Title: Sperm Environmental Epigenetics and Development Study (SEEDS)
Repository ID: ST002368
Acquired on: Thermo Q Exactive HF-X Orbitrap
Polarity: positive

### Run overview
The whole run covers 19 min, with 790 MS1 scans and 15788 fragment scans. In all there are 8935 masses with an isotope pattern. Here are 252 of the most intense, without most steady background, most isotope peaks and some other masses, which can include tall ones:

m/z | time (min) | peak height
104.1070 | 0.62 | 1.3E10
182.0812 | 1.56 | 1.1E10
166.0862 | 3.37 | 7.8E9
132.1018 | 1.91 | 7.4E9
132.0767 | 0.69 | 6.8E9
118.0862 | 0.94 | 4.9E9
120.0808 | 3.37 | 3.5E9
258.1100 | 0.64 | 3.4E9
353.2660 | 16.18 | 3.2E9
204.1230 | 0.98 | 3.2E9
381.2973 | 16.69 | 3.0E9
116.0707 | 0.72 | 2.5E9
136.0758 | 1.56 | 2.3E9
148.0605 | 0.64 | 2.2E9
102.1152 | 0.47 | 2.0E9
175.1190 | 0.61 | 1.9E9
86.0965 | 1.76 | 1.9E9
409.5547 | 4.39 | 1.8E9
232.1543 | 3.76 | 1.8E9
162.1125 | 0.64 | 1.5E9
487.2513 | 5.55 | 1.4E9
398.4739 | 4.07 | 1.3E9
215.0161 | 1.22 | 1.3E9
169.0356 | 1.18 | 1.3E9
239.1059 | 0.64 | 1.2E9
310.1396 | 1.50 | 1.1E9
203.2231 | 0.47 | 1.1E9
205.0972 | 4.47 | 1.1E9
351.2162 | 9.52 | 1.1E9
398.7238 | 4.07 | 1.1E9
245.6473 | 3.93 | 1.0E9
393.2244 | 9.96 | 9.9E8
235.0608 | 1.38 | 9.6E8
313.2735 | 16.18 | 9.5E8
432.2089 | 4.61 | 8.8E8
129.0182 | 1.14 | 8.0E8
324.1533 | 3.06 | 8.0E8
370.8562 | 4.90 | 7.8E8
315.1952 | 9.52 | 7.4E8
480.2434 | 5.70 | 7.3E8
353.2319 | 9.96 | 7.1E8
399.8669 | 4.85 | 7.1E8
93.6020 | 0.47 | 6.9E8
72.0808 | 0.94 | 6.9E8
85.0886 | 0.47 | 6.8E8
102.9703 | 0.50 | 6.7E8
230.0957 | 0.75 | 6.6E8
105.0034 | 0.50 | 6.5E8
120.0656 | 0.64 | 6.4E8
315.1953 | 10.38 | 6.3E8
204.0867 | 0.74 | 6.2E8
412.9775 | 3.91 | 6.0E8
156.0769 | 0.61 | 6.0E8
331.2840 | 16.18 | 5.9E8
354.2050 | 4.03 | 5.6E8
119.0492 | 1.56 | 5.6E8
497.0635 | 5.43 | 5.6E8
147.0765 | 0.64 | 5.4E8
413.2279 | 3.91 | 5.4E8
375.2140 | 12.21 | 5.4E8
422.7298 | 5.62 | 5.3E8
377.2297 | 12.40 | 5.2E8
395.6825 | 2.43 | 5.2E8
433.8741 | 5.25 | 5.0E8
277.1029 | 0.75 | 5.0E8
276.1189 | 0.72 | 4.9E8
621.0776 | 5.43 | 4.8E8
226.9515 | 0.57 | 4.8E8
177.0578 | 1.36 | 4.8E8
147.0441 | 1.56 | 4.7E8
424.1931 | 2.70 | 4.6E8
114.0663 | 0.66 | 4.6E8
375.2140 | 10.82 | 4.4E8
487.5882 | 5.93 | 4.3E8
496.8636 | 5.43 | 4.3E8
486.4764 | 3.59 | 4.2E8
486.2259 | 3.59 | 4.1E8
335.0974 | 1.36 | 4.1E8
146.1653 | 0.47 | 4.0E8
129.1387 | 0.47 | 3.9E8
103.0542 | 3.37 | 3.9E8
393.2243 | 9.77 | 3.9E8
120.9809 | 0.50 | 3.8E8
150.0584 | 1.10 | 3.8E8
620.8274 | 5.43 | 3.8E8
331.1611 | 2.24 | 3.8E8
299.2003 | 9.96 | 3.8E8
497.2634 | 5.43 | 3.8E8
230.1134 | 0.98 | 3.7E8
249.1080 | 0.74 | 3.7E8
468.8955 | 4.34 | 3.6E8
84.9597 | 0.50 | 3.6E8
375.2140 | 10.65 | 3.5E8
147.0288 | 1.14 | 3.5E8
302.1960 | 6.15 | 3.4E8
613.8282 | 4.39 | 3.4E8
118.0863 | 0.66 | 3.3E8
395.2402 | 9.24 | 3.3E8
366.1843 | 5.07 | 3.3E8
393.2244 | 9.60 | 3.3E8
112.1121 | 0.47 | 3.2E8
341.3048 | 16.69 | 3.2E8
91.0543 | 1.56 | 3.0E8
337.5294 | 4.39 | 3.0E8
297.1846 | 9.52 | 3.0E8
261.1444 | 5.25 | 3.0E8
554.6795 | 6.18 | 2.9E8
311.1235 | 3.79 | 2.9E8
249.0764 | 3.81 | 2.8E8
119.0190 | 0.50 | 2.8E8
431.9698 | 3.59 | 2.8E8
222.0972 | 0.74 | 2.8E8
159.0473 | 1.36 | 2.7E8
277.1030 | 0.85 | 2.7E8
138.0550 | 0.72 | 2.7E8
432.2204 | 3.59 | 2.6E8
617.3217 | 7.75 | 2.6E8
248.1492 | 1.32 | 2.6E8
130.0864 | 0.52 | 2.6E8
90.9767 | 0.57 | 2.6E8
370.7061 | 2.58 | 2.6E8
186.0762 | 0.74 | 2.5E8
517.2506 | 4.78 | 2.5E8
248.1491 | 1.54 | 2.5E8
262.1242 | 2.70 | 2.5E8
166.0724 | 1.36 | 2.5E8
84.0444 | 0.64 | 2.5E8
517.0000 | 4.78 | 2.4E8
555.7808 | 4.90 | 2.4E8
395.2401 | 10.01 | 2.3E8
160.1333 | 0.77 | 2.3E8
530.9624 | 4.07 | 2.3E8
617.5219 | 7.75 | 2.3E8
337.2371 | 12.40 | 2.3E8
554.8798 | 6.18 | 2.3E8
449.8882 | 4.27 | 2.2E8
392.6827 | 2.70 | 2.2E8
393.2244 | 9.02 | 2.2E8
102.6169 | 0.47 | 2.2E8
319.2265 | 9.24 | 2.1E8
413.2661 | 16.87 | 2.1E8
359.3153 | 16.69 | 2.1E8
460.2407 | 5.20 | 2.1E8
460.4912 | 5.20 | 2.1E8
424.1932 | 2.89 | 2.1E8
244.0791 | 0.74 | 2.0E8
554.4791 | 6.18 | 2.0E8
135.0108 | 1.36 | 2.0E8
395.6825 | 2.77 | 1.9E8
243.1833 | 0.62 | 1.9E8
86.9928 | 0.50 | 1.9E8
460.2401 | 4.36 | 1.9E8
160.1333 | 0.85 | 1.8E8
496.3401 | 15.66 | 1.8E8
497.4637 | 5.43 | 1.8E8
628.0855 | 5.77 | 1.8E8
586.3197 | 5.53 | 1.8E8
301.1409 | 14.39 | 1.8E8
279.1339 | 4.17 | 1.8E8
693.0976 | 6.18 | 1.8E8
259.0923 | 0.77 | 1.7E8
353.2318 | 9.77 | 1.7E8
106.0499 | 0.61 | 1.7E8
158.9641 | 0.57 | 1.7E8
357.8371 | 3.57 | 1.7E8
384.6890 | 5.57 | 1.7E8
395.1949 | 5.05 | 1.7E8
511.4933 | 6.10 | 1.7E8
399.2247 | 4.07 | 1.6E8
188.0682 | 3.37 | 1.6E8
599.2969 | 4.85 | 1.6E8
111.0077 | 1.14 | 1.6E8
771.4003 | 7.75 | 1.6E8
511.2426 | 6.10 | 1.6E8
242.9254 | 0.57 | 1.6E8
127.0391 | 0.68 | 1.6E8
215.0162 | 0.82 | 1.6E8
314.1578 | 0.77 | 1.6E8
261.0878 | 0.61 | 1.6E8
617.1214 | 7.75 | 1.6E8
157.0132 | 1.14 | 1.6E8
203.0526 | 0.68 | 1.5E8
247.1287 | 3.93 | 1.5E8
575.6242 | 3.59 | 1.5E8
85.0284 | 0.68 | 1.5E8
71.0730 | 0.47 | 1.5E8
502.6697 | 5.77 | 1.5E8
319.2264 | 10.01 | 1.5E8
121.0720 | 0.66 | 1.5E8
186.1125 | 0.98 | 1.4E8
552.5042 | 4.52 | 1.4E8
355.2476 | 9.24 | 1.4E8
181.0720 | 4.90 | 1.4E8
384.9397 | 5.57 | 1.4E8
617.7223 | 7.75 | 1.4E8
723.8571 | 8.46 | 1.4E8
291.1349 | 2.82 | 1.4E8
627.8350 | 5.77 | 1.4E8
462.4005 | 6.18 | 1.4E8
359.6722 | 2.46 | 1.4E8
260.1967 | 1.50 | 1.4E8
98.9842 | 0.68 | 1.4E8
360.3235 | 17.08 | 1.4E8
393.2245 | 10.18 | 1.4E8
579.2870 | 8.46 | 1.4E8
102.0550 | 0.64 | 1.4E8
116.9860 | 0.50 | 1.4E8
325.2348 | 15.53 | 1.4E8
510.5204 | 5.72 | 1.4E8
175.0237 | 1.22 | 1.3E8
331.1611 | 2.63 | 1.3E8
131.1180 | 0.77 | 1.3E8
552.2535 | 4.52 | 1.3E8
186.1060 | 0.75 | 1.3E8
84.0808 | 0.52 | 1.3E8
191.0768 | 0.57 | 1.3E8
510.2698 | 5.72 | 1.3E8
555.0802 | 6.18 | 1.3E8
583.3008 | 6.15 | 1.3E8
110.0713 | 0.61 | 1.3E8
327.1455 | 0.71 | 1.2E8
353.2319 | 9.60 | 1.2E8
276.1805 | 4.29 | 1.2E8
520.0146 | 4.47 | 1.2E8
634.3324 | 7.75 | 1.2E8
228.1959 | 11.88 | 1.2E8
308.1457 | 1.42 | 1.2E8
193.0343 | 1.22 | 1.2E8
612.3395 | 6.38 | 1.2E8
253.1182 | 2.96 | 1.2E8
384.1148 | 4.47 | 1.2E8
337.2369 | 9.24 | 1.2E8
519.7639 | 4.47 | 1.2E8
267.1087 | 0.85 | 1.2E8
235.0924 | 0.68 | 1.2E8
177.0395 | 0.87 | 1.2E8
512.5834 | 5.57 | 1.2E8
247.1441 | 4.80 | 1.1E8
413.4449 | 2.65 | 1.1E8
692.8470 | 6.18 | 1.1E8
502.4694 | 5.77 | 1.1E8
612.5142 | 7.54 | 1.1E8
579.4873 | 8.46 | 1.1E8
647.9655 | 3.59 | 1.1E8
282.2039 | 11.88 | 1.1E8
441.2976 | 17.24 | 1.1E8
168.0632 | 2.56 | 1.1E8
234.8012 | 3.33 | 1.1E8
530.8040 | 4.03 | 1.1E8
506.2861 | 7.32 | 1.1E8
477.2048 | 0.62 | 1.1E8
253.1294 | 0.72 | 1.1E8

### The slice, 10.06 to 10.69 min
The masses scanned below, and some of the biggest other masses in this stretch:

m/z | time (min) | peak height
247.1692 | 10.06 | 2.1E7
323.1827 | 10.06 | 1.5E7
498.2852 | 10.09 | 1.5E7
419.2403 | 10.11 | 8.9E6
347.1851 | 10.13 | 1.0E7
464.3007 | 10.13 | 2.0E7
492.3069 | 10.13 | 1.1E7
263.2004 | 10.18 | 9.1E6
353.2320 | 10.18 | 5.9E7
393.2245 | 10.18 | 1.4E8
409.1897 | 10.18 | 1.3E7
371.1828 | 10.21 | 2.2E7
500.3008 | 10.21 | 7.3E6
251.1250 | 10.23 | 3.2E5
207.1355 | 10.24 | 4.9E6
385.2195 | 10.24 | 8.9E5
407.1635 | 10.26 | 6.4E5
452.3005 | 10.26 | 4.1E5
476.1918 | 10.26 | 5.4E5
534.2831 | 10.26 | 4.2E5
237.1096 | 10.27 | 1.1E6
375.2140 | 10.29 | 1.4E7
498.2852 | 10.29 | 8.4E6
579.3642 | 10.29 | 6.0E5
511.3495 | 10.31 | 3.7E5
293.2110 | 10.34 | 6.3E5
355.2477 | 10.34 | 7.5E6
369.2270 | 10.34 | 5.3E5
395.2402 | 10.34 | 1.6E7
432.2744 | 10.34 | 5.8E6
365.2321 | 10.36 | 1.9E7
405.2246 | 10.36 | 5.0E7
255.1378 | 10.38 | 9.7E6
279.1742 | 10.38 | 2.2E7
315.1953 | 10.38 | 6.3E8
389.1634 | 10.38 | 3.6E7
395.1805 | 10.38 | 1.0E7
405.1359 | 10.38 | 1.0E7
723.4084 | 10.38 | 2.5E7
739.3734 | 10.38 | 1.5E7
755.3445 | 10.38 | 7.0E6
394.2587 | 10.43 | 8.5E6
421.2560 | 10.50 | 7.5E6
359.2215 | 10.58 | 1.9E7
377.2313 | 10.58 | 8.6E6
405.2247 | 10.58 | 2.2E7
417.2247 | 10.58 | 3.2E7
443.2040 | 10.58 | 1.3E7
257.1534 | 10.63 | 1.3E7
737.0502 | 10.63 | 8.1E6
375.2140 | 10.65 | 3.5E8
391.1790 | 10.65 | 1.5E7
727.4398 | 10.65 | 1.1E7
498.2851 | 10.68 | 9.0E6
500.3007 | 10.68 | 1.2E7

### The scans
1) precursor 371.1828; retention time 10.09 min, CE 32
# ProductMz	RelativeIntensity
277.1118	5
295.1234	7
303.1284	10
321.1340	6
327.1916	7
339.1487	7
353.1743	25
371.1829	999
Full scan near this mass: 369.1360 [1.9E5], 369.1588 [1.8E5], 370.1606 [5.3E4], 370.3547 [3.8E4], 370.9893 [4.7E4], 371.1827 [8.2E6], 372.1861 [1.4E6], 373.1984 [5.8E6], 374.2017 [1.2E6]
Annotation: Composition C20H28NaO5+; not identified further. This scan alone may not settle the call.

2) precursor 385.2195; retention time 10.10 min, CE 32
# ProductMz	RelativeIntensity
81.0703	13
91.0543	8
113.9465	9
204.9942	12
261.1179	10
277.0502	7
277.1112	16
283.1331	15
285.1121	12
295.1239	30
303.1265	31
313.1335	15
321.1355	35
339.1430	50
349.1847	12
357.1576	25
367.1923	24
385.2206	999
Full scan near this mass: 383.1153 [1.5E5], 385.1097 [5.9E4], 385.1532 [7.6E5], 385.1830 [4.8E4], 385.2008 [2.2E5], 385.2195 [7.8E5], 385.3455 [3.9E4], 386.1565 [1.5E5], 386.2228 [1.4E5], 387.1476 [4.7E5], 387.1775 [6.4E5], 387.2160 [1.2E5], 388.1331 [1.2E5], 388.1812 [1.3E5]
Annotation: Fragments with one fitting formula: 91.0543 C7H7+, 81.0703 C6H9+. Possible markers: 91.0543 (benzyl or tropylium). The spectrum may be mixed.

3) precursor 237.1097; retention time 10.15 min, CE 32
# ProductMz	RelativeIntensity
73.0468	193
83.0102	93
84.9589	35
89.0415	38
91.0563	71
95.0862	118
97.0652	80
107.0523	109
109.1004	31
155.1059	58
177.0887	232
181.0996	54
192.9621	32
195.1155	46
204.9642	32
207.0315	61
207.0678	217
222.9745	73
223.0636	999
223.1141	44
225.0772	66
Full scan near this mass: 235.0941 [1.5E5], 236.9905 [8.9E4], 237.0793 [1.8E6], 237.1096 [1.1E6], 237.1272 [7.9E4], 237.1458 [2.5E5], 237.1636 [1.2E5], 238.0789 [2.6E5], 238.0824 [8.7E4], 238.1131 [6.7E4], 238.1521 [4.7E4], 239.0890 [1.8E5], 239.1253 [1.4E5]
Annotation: Reads as siloxane background ion. The spectrum may be mixed.

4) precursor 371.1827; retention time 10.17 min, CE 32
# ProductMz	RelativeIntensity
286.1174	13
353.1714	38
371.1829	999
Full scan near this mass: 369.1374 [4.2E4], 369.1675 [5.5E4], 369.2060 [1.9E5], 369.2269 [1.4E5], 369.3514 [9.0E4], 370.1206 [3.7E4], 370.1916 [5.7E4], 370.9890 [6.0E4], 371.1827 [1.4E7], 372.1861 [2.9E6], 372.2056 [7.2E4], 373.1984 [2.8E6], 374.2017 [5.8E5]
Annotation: Likely formula C20H28O5 ([M+Na]+, ion C20H28NaO5+).
Possible structures for C20H28O5 [M+Na]+ (probability):
- Isocohumulone, CC(C)=CCC(=O)C1(O)C(O)=C(C(=O)C(C)C)C(=O)C1CC=C(C)C 0.10
- none of these 0.90
Annotated peaks:
- 371.1829 = precursor
- 353.1714 = C20H26NaO4+
- 286.1174 = C15H19NaO4+•

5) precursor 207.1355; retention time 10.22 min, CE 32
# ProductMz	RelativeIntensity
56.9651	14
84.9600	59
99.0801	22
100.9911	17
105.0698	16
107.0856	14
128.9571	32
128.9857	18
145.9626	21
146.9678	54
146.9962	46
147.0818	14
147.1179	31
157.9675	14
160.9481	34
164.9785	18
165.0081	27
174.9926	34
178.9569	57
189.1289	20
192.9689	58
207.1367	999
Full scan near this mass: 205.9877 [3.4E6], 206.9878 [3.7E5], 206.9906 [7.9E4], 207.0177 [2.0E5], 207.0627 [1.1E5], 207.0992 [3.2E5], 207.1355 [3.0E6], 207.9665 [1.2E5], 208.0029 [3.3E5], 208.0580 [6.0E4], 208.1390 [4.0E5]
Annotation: Tentative composition C11H20NaO2+. Another ion of the same compound would help confirm this.

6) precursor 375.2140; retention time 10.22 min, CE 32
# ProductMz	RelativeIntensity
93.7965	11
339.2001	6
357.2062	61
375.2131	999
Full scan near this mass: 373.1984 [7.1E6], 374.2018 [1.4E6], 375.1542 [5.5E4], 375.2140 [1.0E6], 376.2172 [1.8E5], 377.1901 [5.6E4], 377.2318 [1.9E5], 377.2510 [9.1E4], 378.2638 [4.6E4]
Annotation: Composition C20H32NaO5+; not identified further. This scan alone may not settle the call.

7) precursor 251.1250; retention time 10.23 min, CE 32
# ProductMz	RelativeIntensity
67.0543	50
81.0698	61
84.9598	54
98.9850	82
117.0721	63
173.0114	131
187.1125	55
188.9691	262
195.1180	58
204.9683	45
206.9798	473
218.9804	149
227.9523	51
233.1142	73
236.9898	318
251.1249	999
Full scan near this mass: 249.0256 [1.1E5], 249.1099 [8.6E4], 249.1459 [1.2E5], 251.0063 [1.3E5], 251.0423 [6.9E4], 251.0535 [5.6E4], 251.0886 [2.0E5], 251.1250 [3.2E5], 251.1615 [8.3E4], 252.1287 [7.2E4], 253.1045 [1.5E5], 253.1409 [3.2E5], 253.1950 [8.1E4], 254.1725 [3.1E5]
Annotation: Fragments with one fitting formula: 81.0698 C6H9+, 67.0543 C5H7+. The spectrum may be mixed.

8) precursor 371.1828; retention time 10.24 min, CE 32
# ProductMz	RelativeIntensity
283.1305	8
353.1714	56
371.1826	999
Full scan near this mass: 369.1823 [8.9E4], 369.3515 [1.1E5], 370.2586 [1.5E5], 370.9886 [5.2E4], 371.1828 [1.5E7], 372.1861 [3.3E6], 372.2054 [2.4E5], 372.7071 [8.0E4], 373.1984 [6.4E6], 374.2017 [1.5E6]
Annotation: Tentative composition C20H28NaO5+.
Possible structures for C20H28O5 [M+Na]+ (probability):
- Isocohumulone, CC(C)=CCC(=O)C1(O)C(O)=C(C(=O)C(C)C)C(=O)C1CC=C(C)C 0.10
- Elisapterosin A, CC1CC2C3C(C)(C)OC4(O)C(=O)C5(O)C(C)CCC1C25C(=O)C34C 0.04
- none of these 0.86
Annotated peaks:
- 371.1826 = precursor
- 353.1714 = C20H26NaO4+
- 283.1305 = C16H20NaO3+

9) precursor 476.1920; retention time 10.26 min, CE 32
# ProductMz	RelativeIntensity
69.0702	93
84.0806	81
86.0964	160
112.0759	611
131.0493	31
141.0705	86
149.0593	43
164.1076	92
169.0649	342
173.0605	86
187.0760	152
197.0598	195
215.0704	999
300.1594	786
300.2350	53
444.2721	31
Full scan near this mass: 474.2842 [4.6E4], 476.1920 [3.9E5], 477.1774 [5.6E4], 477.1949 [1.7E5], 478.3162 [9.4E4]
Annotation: Likely formula C24H29NO9 ([M+H]+, ion C24H30NO9+).
Annotated peaks:
- 300.1594 = C18H22NO3+
- 215.0704 = C13H11O3+
- 197.0598 = C13H9O2+
- 187.0760 = C12H11O2+
- 173.0605 = C11H9O2+
- 169.0649 = C12H9O+
- 164.1076 = C10H14NO+
- 149.0593 = C9H9O2+
- 141.0705 = C11H9+
- 112.0759 = C6H10NO+
- 86.0964 = C5H12N+
- 84.0806 = C5H10N+
- 69.0702 = C5H9+

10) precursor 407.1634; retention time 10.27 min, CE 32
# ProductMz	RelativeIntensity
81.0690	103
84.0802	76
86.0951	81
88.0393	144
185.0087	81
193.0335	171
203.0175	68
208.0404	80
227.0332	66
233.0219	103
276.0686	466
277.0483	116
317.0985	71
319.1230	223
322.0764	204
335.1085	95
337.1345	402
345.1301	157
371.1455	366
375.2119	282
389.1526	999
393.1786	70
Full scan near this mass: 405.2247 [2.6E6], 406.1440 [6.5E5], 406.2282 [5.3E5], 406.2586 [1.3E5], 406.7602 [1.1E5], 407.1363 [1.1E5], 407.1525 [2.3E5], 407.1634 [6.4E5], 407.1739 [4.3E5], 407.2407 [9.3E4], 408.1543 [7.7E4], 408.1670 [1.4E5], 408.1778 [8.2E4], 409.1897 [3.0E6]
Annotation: Mass differences fit H2O to 389.1526. Fragments with one fitting formula: 88.0393 C3H6NO2+. Formula candidates: C14H28N2NaO10+, score 0.24. The spectrum may be mixed.

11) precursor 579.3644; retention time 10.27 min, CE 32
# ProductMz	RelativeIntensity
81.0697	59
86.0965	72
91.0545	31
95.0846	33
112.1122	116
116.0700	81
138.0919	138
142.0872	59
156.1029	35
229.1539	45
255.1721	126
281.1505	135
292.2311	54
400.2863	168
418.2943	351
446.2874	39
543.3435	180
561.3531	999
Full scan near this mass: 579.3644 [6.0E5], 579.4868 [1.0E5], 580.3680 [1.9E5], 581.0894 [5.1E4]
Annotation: Mass differences fit H2O to 561.3531, 2 H2O to 543.3435. Fragments with one fitting formula: 138.0919 C8H12NO+, 112.1122 C7H14N+, 86.0965 C5H12N+, 81.0697 C6H9+.

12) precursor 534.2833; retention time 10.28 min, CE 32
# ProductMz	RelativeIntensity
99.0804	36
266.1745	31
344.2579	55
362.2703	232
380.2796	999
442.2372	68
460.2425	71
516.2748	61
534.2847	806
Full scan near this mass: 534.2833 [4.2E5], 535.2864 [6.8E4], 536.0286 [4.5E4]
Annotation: Tentative composition C27H45KNO7+. Another ion of the same compound would help confirm this.
Annotated peaks:
- 534.2847 = precursor
- 442.2372 = C24H37KNO4+
- 380.2796 = C22H38NO4+
- 362.2703 = C22H36NO3+
- 344.2579 = C22H34NO2+

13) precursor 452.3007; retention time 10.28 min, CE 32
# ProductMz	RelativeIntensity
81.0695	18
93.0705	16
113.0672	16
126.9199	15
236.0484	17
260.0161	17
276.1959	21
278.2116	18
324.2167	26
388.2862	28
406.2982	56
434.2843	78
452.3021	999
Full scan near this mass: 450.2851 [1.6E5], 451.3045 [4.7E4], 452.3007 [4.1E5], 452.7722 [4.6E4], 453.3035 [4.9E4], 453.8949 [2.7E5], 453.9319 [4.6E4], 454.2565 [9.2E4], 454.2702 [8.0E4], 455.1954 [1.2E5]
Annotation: Composition C25H42NO6+; not identified further. This scan alone may not settle the call.

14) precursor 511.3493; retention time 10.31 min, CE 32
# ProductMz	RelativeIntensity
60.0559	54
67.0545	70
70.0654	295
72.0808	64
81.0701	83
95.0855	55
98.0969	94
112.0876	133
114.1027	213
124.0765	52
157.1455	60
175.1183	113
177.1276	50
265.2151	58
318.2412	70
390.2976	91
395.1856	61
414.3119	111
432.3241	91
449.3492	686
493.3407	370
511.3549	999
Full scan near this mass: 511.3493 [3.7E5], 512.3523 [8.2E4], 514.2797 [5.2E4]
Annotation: Fragments with one fitting formula: 114.1027 C5H12N3+, 98.0969 C6H12N+, 95.0855 C7H11+, 81.0701 C6H9+, 72.0808 C4H10N+, 70.0654 C4H8N+, 67.0545 C5H7+. Possible markers: 70.0654 (proline immonium).

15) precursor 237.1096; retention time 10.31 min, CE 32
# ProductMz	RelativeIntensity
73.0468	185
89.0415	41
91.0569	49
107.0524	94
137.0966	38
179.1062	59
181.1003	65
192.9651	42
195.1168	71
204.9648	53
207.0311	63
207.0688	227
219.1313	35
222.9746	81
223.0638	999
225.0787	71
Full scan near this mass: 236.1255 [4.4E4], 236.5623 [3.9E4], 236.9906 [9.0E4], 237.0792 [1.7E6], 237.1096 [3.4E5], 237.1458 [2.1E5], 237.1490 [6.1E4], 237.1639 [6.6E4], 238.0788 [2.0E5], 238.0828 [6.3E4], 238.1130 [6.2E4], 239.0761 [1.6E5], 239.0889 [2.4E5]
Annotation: Reads as siloxane background ion. The spectrum may be mixed.

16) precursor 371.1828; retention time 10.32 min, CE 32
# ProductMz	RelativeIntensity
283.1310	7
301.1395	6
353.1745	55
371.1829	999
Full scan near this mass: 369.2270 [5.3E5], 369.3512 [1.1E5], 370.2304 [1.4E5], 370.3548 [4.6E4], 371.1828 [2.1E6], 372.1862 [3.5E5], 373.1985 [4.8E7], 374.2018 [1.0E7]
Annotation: Tentative composition C20H28NaO5+. This scan alone may not settle the call.

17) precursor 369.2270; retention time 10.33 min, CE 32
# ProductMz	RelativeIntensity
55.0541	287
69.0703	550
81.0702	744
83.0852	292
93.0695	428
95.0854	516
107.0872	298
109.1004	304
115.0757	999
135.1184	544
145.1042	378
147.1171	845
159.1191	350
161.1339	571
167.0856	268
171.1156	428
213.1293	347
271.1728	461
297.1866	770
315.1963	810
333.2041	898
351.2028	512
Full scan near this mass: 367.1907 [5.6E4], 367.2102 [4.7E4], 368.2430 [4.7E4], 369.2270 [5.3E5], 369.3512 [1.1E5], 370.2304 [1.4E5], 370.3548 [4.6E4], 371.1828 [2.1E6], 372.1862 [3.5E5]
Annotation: Composition C20H33O6+; not identified further. This scan alone may not settle the call.
Annotated peaks:
- 315.1963 = C20H27O3+
- 167.0856 = C13H11+
- 147.1171 = C11H15+
- 115.0757 = C6H11O2+
- 109.1004 = C8H13+
- 95.0854 = C7H11+
- 93.0695 = C7H9+
- 83.0852 = C6H11+
- 81.0702 = C6H9+
- 69.0703 = C5H9+
- 55.0541 = C4H7+

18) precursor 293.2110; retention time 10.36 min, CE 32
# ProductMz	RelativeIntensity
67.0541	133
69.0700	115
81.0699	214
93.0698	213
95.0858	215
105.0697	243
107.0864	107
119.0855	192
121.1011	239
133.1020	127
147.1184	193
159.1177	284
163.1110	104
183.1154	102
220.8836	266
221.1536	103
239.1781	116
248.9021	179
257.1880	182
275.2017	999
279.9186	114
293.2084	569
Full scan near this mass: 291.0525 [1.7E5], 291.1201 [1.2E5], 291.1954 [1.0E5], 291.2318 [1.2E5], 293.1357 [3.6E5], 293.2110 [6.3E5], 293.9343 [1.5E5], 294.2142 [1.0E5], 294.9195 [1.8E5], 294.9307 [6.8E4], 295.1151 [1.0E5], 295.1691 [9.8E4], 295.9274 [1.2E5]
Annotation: Mass differences fit H2O to 275.2017. Formula candidates: C18H29O3+, score 0.94. If C18H29O3+: assigned product ions: 275.2017 C18H27O2+, 221.1536 C14H21O2+, 163.1110 C11H15O+, 159.1177 C12H15+, 133.1020 C10H13+, 121.1011 C9H13+, 119.0855 C9H11+, 107.0864 C8H11+, 105.0697 C8H9+, 95.0858 C7H11+, 93.0698 C7H9+, 81.0699 C6H9+, 69.0700 C5H9+, 67.0541 C5H7+.

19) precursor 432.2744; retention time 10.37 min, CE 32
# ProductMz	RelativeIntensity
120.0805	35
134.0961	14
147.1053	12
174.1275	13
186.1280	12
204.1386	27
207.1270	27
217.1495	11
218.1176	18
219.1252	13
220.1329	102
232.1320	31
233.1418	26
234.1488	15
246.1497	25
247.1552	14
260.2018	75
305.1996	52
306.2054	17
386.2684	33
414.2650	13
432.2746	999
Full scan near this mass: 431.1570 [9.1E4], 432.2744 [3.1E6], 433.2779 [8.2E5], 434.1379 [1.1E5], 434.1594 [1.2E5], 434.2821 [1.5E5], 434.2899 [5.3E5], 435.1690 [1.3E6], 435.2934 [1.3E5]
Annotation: Tentative composition C25H38NO5+.
Annotated peaks:
- 432.2746 = precursor
- 414.2650 = C25H36NO4+
- 386.2684 = C24H36NO3+
- 305.1996 = C18H27NO3+•
- 260.2018 = C17H26NO+
- 246.1497 = C15H20NO2+
- 234.1488 = C14H20NO2+
- 233.1418 = C14H19NO2+•
- 220.1329 = C13H18NO2+
- 219.1252 = C13H17NO2+•
- 218.1176 = C13H16NO2+
- 204.1386 = C13H18NO+
- 186.1280 = C13H16N+
- 174.1275 = C12H16N+
- 147.1053 = C10H13N+•
- 134.0961 = C9H12N+
- 120.0805 = C8H10N+

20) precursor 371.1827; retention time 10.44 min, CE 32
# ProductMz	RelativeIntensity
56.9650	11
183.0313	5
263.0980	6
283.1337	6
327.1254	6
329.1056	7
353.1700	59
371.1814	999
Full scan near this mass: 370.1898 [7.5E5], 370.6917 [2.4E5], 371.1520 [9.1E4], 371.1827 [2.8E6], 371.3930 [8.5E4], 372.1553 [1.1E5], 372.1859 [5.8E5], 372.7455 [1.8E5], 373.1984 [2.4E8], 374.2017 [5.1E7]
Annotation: Tentative composition C20H28NaO5+. This scan alone may not settle the call.

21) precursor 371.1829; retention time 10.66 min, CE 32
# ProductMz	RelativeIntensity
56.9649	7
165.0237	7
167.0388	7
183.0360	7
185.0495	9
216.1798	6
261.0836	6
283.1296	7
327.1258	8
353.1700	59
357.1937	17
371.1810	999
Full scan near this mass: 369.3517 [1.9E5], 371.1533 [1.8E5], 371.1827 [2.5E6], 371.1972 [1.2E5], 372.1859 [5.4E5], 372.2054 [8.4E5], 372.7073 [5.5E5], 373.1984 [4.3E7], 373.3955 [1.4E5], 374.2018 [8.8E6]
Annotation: Tentative composition C20H28NaO5+. This scan alone may not settle the call.

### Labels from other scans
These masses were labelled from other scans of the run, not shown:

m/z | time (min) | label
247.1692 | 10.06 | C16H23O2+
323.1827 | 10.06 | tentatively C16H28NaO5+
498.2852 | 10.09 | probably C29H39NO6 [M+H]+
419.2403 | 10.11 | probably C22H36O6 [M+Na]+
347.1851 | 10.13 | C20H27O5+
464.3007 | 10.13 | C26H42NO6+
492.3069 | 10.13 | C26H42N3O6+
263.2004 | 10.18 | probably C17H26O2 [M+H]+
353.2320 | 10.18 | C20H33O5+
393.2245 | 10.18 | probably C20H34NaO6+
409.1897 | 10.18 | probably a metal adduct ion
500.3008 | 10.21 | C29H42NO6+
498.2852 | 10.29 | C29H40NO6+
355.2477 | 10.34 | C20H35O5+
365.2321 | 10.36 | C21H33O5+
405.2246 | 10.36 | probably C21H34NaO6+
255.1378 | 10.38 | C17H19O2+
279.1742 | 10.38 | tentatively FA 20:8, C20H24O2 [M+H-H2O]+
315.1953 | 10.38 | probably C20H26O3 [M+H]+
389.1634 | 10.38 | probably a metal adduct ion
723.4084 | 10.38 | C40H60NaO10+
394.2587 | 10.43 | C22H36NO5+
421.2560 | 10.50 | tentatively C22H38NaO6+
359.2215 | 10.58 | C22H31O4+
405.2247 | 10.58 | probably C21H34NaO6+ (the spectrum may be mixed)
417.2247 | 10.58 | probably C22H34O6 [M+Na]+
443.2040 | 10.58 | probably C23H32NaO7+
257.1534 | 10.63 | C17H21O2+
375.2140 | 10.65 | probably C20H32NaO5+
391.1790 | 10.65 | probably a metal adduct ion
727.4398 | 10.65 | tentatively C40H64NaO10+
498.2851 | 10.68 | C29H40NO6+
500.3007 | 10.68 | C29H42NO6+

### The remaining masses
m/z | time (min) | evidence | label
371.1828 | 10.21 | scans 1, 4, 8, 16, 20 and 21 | probably C20H28O5 [M+Na]+
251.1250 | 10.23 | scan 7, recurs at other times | unknown (perhaps background, or a peak's tail)
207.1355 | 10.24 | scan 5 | tentatively C11H20NaO2+
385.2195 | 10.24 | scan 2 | unknown
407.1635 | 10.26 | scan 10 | unknown
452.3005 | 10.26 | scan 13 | probably C25H42NO6+
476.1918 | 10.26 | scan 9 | probably C24H29NO9 [M+H]+
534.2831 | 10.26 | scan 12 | tentatively C27H45KNO7+
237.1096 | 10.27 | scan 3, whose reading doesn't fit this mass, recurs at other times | unknown (perhaps background, or a peak's tail)
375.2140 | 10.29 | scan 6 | probably C20H32NaO5+
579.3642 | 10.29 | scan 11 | unknown
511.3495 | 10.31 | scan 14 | unknown
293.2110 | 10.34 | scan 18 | unknown
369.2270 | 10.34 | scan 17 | probably C20H33O6+
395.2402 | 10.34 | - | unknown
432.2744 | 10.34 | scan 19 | tentatively C25H38NO5+
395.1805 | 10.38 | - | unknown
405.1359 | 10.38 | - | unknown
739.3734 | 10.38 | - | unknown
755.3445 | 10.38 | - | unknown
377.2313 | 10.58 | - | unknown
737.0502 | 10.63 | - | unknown